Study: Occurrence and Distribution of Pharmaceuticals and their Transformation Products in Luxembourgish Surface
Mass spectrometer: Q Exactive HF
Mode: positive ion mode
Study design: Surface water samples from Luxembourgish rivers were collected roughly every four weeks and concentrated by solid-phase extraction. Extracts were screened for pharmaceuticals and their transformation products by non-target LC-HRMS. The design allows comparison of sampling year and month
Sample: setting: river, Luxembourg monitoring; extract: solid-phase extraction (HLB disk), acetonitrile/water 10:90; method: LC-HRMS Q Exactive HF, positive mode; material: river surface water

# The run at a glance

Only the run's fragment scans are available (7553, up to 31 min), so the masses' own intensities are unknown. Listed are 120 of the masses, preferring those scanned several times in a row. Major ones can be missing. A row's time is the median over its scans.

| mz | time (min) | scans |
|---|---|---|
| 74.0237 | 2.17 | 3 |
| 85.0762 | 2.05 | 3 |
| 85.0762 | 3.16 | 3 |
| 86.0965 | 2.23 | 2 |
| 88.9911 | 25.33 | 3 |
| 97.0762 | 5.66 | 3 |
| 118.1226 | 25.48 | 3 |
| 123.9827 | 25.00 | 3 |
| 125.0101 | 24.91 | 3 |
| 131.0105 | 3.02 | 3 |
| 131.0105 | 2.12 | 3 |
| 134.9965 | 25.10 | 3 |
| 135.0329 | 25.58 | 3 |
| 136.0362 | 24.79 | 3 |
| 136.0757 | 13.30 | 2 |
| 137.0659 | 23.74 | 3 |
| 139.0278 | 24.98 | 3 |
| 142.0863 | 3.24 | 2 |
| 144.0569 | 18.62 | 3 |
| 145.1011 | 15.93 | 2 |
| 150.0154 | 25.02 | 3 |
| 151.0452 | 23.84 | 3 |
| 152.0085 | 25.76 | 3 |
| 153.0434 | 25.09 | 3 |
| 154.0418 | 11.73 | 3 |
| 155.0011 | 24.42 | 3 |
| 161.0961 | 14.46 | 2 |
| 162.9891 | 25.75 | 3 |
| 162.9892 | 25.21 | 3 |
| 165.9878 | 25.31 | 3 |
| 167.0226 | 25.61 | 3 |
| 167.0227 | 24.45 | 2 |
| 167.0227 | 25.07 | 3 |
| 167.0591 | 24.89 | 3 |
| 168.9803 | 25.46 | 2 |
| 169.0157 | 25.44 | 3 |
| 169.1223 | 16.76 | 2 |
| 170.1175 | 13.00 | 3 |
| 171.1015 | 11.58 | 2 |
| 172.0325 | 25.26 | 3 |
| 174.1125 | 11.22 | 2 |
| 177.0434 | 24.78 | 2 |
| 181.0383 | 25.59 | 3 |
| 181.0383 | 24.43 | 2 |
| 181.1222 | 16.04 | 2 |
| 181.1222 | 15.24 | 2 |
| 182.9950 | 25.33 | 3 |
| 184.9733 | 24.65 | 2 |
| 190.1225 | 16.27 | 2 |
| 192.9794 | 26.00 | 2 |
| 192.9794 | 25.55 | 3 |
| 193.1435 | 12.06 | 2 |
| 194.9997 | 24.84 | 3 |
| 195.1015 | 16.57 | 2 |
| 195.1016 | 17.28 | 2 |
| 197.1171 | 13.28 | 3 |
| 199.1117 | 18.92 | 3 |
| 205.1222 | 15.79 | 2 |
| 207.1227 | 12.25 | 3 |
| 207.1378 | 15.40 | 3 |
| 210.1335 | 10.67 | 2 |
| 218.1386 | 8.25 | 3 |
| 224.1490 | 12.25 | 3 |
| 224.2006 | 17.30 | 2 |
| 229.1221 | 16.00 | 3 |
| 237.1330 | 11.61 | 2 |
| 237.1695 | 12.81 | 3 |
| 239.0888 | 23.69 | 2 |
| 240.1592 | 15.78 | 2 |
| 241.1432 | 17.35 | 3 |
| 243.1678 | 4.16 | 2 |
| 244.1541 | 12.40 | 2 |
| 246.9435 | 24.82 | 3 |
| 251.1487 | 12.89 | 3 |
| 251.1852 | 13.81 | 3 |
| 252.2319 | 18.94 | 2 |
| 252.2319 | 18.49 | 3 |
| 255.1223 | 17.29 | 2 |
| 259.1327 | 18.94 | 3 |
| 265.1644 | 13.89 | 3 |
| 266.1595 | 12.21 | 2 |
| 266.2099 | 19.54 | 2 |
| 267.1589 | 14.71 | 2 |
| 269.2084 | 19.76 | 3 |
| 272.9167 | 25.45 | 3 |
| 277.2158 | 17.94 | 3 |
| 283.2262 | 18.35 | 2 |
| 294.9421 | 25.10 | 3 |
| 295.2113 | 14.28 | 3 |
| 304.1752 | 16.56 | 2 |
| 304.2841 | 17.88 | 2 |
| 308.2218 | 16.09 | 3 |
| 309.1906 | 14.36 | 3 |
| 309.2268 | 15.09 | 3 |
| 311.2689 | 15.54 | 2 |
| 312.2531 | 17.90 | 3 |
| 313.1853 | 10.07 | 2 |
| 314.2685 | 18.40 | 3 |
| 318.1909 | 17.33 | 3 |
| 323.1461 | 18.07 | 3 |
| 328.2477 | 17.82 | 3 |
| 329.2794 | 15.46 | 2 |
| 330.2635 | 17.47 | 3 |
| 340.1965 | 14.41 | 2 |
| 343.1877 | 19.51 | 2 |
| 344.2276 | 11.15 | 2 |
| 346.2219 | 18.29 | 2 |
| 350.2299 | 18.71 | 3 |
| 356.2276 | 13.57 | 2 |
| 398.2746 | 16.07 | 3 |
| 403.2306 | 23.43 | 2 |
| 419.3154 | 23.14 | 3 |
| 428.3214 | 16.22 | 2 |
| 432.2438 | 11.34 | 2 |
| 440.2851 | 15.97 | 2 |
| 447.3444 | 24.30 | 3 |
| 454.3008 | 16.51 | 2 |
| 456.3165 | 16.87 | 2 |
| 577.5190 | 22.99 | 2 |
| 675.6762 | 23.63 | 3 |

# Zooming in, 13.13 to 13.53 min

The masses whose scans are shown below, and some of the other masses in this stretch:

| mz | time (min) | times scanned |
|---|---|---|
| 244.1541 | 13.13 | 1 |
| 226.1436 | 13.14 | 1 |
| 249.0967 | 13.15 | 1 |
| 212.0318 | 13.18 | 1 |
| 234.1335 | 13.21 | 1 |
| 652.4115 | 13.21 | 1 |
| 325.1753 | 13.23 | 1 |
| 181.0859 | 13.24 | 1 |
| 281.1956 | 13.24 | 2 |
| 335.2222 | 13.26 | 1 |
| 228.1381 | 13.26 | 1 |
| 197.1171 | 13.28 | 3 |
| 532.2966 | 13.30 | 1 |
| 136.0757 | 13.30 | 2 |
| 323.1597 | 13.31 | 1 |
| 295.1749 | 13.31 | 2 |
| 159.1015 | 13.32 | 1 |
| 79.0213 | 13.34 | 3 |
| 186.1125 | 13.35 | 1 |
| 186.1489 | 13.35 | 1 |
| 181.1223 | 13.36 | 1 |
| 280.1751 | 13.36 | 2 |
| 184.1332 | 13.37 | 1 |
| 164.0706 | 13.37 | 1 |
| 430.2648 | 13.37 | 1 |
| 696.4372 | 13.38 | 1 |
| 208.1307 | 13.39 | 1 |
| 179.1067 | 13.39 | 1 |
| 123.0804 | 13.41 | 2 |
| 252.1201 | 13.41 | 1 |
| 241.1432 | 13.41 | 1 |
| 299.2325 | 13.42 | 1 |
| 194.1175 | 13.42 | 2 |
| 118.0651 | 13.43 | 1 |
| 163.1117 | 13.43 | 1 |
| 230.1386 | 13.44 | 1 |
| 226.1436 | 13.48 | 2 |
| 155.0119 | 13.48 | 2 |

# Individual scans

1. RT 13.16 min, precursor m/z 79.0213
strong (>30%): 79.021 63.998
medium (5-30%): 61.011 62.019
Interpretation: C2H6OS, seen as [M+H]+; assigned to Dimethyl sulfoxide, C[S+](C)[O-]. Confidence 0.90.
Assigned peaks:
m/z 79.021 C2H7OS+ precursor
m/z 61.011 C2H5S+ loss of H2O
Possible structures for C2H6OS [M+H]+ (probability):
0.90 Dimethyl sulfoxide, C[S+](C)[O-]
0.10 not listed

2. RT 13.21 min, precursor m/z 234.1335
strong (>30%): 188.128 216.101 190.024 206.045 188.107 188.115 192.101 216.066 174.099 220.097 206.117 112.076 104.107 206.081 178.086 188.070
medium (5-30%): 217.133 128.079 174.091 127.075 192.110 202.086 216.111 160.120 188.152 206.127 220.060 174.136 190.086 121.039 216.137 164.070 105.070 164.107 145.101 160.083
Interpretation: Tentative composition C10H20NO5+.

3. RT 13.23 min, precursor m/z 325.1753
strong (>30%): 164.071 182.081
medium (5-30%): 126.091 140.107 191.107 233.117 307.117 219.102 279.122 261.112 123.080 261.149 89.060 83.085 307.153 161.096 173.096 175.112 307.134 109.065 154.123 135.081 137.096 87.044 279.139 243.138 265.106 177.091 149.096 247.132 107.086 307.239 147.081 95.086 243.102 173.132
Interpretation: Tentative composition C16H25N2O5+. A better scan would help confirm this. Confidence 0.68.
Assigned peaks:
m/z 279.122 C15H19O5+ loss of CH6N2
m/z 265.106 C14H17O5+ loss of C2H8N2
m/z 261.112 C15H17O4+
m/z 247.132 C15H19O3+ loss of CH6N2O2
m/z 243.102 C15H15O3+
m/z 233.117 C14H17O3+ loss of C2H8N2O2
m/z 219.102 C13H15O3+
m/z 191.107 C12H15O2+
m/z 182.081 C9H12NO3+
m/z 177.091 C11H13O2+
m/z 175.112 C12H15O+
m/z 173.132 C13H17+
m/z 173.096 C12H13O+
m/z 164.071 C9H10NO2+
m/z 161.096 C11H13O+
m/z 154.123 C9H16NO+
m/z 149.096 C10H13O+
m/z 147.081 C10H11O+
m/z 140.107 C8H14NO+
m/z 137.096 C9H13O+
m/z 135.081 C9H11O+
m/z 126.091 C7H12NO+
m/z 123.080 C8H11O+
m/z 109.065 C7H9O+
m/z 107.086 C8H11+
m/z 95.086 C7H11+
m/z 89.060 C4H9O2+
m/z 87.044 C4H7O2+
m/z 83.085 C6H11+

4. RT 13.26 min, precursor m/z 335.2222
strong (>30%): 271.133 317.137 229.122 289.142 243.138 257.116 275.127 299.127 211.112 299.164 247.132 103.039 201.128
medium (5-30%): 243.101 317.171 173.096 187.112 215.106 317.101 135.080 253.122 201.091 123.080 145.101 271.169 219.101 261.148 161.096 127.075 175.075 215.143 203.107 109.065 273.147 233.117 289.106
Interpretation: Tentative composition C20H31O4+. The call may need more than this one scan. Much of the strong signal is not assigned to this ion.

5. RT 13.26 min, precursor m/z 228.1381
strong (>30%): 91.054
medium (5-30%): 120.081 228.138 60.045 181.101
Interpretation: Likely formula C15H17NO ([M+H]+, ion C15H18NO+). Confidence 0.97. Likely class: Benzene and substituted derivatives.
Assigned peaks:
m/z 228.138 C15H18NO+ precursor
m/z 181.101 C14H13+ loss of CH5NO
m/z 120.081 C8H10N+
m/z 91.054 C7H7+
m/z 60.045 C2H6NO+

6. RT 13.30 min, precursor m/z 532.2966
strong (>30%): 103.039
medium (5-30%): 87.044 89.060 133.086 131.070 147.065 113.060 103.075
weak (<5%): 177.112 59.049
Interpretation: Likely formula C22H42O13 ([M+NH4]+, ion C22H46NO13+). Confidence 0.98. Likely class: Carboxylic acids and derivatives.
Assigned peaks:
m/z 177.112 C8H17O4+
m/z 147.065 C6H11O4+
m/z 133.086 C6H13O3+
m/z 131.070 C6H11O3+
m/z 113.060 C6H9O2+
m/z 103.075 C5H11O2+
m/z 103.039 C4H7O3+
m/z 89.060 C4H9O2+
m/z 87.044 C4H7O2+
m/z 59.049 C3H7O+
Possible structures for C22H42O13 [M+NH4]+ (probability):
0.26 COC(=O)CCOCCOCCOCCOCCOCCOCCOCCOCCOCC(=O)O
0.14 O=CCOCCOCCOCCOCCOCCOCCOCCOCCOCCOCC(=O)O
0.09 CC(=O)OCCOCCOCCOCCOCCOCCOCCOCCOCCOCC(=O)O
0.51 not listed

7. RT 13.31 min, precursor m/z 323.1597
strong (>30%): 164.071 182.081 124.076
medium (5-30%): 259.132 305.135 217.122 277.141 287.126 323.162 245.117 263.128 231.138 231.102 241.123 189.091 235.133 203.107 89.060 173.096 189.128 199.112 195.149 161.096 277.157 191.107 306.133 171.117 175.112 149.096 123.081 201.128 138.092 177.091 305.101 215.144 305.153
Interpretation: Tentative composition C16H23N2O5+. Confidence 0.57.
Assigned peaks:
m/z 323.162 C16H23N2O5+ precursor
m/z 306.133 C16H20NO5+ loss of NH3
m/z 277.157 C15H21N2O3+ loss of CH2O2
m/z 263.128 C15H19O4+ loss of CH4N2O
m/z 245.117 C15H17O3+ loss of CH6N2O2
m/z 235.133 C14H19O3+ loss of C2H4N2O2
m/z 231.138 C15H19O2+ loss of CH4N2O3
m/z 231.102 C14H15O3+ loss of C2H8N2O2
m/z 217.122 C14H17O2+
m/z 215.144 C15H19O+
m/z 203.107 C13H15O2+
m/z 201.128 C14H17O+
m/z 199.112 C14H15O+
m/z 195.149 C11H19N2O+
m/z 191.107 C12H15O2+
m/z 189.128 C13H17O+
m/z 189.091 C12H13O2+
m/z 182.081 C9H12NO3+
m/z 177.091 C11H13O2+
m/z 175.112 C12H15O+
m/z 173.096 C12H13O+
m/z 171.117 C13H15+
m/z 164.071 C9H10NO2+
m/z 161.096 C11H13O+
m/z 149.096 C10H13O+
m/z 138.092 C8H12NO+
m/z 124.076 C7H10NO+
m/z 123.081 C8H11O+
m/z 89.060 C4H9O2+

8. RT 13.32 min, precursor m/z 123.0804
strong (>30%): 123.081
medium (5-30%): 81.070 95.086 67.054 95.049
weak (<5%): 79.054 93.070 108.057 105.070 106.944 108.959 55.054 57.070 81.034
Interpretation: The ion is C8H11O+. Confidence 1.00. Likely class: Phenols.
Assigned peaks:
m/z 123.081 C8H11O+ precursor
m/z 108.057 C7H8O+•
m/z 105.070 C8H9+ loss of H2O
m/z 95.086 C7H11+ loss of CO
m/z 95.049 C6H7O+ loss of C2H4
m/z 93.070 C7H9+ loss of CH2O
m/z 81.070 C6H9+ loss of C2H2O
m/z 81.034 C5H5O+ loss of C3H6
m/z 79.054 C6H7+ loss of C2H4O
m/z 67.054 C5H7+ loss of C3H4O
m/z 57.070 C4H9+ loss of C4H2O
m/z 55.054 C4H7+ loss of C4H4O

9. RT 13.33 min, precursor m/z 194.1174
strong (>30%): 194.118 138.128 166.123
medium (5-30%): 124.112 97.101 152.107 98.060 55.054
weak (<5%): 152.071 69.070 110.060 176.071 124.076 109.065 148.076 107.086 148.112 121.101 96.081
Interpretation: The ion is C11H16NO2+. Confidence 0.92.
Assigned peaks:
m/z 194.118 C11H16NO2+ precursor
m/z 166.123 C10H16NO+ loss of CO
m/z 152.107 C9H14NO+ loss of C2H2O
m/z 152.071 C8H10NO2+ loss of C3H6
m/z 148.112 C10H14N+ loss of CH2O2
m/z 148.076 C9H10NO+ loss of C2H6O
m/z 138.128 C9H16N+ loss of C2O2
m/z 124.112 C8H14N+ loss of C3H2O2
m/z 124.076 C7H10NO+ loss of C4H6O
m/z 121.101 C9H13+ loss of C2H3NO2
m/z 110.060 C6H8NO+ loss of C5H8O
m/z 109.065 C7H9O+ loss of C4H7NO
m/z 107.086 C8H11+ loss of C3H5NO2
m/z 98.060 C5H8NO+ loss of C6H8O
m/z 97.101 C7H13+ loss of C4H3NO2
m/z 96.081 C6H10N+ loss of C5H6O2
m/z 69.070 C5H9+
m/z 55.054 C4H7+

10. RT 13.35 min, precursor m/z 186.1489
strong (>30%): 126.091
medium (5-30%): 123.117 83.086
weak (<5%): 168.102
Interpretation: The ion is C10H20NO2+. Confidence 1.00.
Assigned peaks:
m/z 126.091 C7H12NO+ loss of C3H8O
m/z 123.117 C9H15+ loss of CH5NO2
m/z 83.086 C6H11+

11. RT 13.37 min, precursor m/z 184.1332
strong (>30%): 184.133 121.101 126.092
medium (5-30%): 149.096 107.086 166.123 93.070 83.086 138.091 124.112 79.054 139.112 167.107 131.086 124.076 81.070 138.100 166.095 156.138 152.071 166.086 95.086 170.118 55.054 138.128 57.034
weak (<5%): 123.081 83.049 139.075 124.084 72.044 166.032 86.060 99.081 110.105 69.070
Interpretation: The ion is C10H18NO2+. Confidence 0.98.
Assigned peaks:
m/z 184.133 C10H18NO2+ precursor
m/z 170.118 C9H16NO2+ loss of CH2
m/z 167.107 C10H15O2+ loss of NH3
m/z 166.123 C10H16NO+ loss of H2O
m/z 156.138 C9H18NO+ loss of CO
m/z 149.096 C10H13O+ loss of H2O + NH3
m/z 139.112 C9H15O+ loss of CH3NO
m/z 139.075 C8H11O2+ loss of C2H7N
m/z 138.128 C9H16N+ loss of CH2O2
m/z 138.091 C8H12NO+ loss of C2H6O
m/z 131.086 C10H11+ loss of 2 H2O + NH3
m/z 126.092 C7H12NO+ loss of C3H6O
m/z 124.112 C8H14N+ loss of C2H4O2
m/z 124.076 C7H10NO+ loss of C3H8O
m/z 123.081 C8H11O+ loss of C2H7NO
m/z 121.101 C9H13+ loss of CH5NO2
m/z 107.086 C8H11+ loss of C2H7NO2
m/z 99.081 C6H11O+ loss of C4H7NO
m/z 95.086 C7H11+ loss of C3H7NO2
m/z 93.070 C7H9+ loss of C3H9NO2
m/z 86.060 C4H8NO+ loss of C6H10O
m/z 83.086 C6H11+
m/z 83.049 C5H7O+
m/z 81.070 C6H9+
m/z 79.054 C6H7+
m/z 72.044 C3H6NO+
m/z 69.070 C5H9+
m/z 57.034 C3H5O+
m/z 55.054 C4H7+

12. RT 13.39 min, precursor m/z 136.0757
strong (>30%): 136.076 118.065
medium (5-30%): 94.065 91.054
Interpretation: The ion is C8H10NO+. Confidence 1.00.
Assigned peaks:
m/z 136.076 C8H10NO+ precursor
m/z 118.065 C8H8N+ loss of H2O
m/z 94.065 C6H8N+ loss of C2H2O
m/z 91.054 C7H7+ loss of CH3NO

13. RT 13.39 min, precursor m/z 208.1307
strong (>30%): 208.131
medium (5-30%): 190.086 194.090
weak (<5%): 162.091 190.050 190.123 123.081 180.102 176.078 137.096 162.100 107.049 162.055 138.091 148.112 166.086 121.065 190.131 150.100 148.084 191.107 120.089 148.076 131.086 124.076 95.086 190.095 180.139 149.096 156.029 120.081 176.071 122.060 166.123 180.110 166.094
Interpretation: The ion is C10H19NNaO2+. This ion alone may not settle the call.

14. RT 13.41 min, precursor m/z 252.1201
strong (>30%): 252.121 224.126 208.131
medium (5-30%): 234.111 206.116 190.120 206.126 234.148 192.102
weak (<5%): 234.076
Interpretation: Likely formula C11H19NO4 ([M+Na]+, ion C11H19NNaO4+). Confidence 0.97.
Assigned peaks:
m/z 252.121 C11H19NNaO4+ precursor
m/z 234.111 C11H17NNaO3+ loss of H2O
m/z 224.126 C10H19NNaO3+ loss of CO
m/z 208.131 C10H19NNaO2+ loss of CO2
m/z 206.116 C10H17NNaO2+ loss of CH2O2
m/z 192.102 C11H14NO2+
m/z 190.120 C10H17NNaO+ loss of CH2O3

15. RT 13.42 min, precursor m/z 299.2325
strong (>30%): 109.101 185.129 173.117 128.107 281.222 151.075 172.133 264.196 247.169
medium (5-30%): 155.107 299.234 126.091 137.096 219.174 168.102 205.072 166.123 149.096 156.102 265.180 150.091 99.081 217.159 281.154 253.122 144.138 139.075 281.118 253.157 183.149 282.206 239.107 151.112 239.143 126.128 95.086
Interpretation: Likely formula C16H30N2O3 ([M+H]+, ion C16H31N2O3+). Confidence 0.83.
Assigned peaks:
m/z 299.234 C16H31N2O3+ precursor
m/z 282.206 C16H28NO3+ loss of NH3
m/z 281.222 C16H29N2O2+ loss of H2O
m/z 264.196 C16H26NO2+ loss of H2O + NH3
m/z 219.174 C15H23O+
m/z 217.159 C15H21O+
m/z 185.129 C9H17N2O2+
m/z 183.149 C10H19N2O+
m/z 173.117 C9H17O3+
m/z 172.133 C9H18NO2+
m/z 168.102 C9H14NO2+
m/z 166.123 C10H16NO+
m/z 156.102 C8H14NO2+
m/z 155.107 C9H15O2+
m/z 151.112 C10H15O+
m/z 151.075 C9H11O2+
m/z 150.091 C9H12NO+
m/z 149.096 C10H13O+
m/z 144.138 C8H18NO+
m/z 139.075 C8H11O2+
m/z 137.096 C9H13O+
m/z 128.107 C7H14NO+
m/z 126.128 C8H16N+
m/z 126.091 C7H12NO+
m/z 109.101 C8H13+
m/z 99.081 C6H11O+
m/z 95.086 C7H11+

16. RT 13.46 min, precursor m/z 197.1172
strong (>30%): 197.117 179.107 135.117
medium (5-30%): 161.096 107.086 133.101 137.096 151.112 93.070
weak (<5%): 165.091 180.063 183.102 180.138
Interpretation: Neutral formula C11H16O3 ([M+H]+); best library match Loliolide, SMILES CC1(C)CC(O)CC2(C)OC(=O)C=C12. Compound class: Organoheterocyclic compounds > Benzofurans.
Assigned peaks:
m/z 197.117 C11H17O3+ precursor
m/z 179.107 C11H15O2+ loss of H2O
m/z 161.096 C11H13O+ loss of 2 H2O
m/z 151.112 C10H15O+ loss of CH2O2
m/z 137.096 C9H13O+ loss of C2H4O2
m/z 135.117 C10H15+ loss of CH2O3
m/z 133.101 C10H13+ loss of CH2O2 + H2O
m/z 107.086 C8H11+ loss of C3H6O3
m/z 93.070 C7H9+

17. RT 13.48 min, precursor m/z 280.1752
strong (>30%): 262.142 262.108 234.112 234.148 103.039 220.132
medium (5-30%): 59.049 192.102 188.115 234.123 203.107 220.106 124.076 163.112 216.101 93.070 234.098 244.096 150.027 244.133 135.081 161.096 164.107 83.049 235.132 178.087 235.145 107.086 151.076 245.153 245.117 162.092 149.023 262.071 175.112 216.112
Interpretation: Low-mass fragments fit 124.076 C7H10NO+, 103.039 C4H7O3+, 59.049 C3H7O+.

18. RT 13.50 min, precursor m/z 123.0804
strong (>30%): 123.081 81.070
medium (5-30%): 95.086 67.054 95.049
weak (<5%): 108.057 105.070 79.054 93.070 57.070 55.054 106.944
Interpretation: The ion is C8H11O+. Confidence 1.00. Likely class: Phenols.
Assigned peaks:
m/z 123.081 C8H11O+ precursor
m/z 108.057 C7H8O+•
m/z 105.070 C8H9+ loss of H2O
m/z 95.086 C7H11+ loss of CO
m/z 95.049 C6H7O+ loss of C2H4
m/z 93.070 C7H9+ loss of CH2O
m/z 81.070 C6H9+ loss of C2H2O
m/z 79.054 C6H7+ loss of C2H4O
m/z 67.054 C5H7+ loss of C3H4O
m/z 57.070 C4H9+ loss of C4H2O
m/z 55.054 C4H7+ loss of C4H4O

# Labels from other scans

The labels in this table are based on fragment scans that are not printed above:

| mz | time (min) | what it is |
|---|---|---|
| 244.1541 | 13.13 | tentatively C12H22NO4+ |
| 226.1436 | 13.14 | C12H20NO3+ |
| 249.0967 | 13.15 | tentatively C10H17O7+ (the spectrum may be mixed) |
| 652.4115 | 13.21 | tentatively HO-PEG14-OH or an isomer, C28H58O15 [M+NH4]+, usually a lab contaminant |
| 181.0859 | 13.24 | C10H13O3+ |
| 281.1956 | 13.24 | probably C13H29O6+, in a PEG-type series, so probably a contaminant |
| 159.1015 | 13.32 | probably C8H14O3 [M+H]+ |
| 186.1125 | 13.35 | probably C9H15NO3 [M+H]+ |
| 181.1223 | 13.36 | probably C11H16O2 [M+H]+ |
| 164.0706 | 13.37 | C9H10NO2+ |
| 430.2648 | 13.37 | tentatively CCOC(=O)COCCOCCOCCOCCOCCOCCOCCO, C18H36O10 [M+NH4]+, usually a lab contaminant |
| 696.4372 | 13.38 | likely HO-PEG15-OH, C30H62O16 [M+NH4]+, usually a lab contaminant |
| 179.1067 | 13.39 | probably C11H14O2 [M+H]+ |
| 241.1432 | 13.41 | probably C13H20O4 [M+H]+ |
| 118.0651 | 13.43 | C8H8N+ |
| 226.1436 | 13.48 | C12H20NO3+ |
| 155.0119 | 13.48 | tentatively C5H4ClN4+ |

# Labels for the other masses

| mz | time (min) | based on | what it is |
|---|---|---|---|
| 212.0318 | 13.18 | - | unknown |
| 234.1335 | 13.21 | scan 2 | tentatively C10H20NO5+ |
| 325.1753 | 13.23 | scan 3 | tentatively C16H25N2O5+ |
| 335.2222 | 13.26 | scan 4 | tentatively C20H31O4+ (the spectrum may be mixed) |
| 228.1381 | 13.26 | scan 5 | probably C15H17NO [M+H]+ |
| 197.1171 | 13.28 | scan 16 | putatively Loliolide, C11H16O3 [M+H]+ |
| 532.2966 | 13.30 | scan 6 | probably C22H42O13 [M+NH4]+ |
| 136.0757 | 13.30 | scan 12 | C8H10NO+ |
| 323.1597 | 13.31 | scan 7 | tentatively C16H23N2O5+ |
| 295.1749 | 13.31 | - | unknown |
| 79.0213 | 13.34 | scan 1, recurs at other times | Dimethyl sulfoxide, C2H6OS [M+H]+, usually a lab contaminant (perhaps background, or a peak's tail) |
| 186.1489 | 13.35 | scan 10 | C10H20NO2+ |
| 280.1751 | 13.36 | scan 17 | unknown |
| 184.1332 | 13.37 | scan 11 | C10H18NO2+ |
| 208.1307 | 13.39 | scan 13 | probably C10H19NNaO2+ |
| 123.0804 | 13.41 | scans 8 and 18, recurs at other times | C8H11O+ (perhaps background, or a peak's tail) |
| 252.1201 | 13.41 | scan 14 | probably C11H19NO4 [M+Na]+ |
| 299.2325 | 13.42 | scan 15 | probably C16H30N2O3 [M+H]+ |
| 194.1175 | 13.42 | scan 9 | C11H16NO2+ |
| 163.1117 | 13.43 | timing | probably [M+H-H2O]+ of the molecule that gives 181.1223 (C11H16O2) |
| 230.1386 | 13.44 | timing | probably [M+H]+ of the molecule that gives 252.1201 (C11H19NO4) |

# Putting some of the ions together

- At 13.36 min, 2 masses probably come from one molecule, C11H16O2: 181.1223 [M+H]+ and 163.1117 [M+H-H2O]+.
- At 13.41 min, 2 masses probably come from one molecule, C11H19NO4: 252.1201 [M+Na]+ and 230.1386 [M+H]+.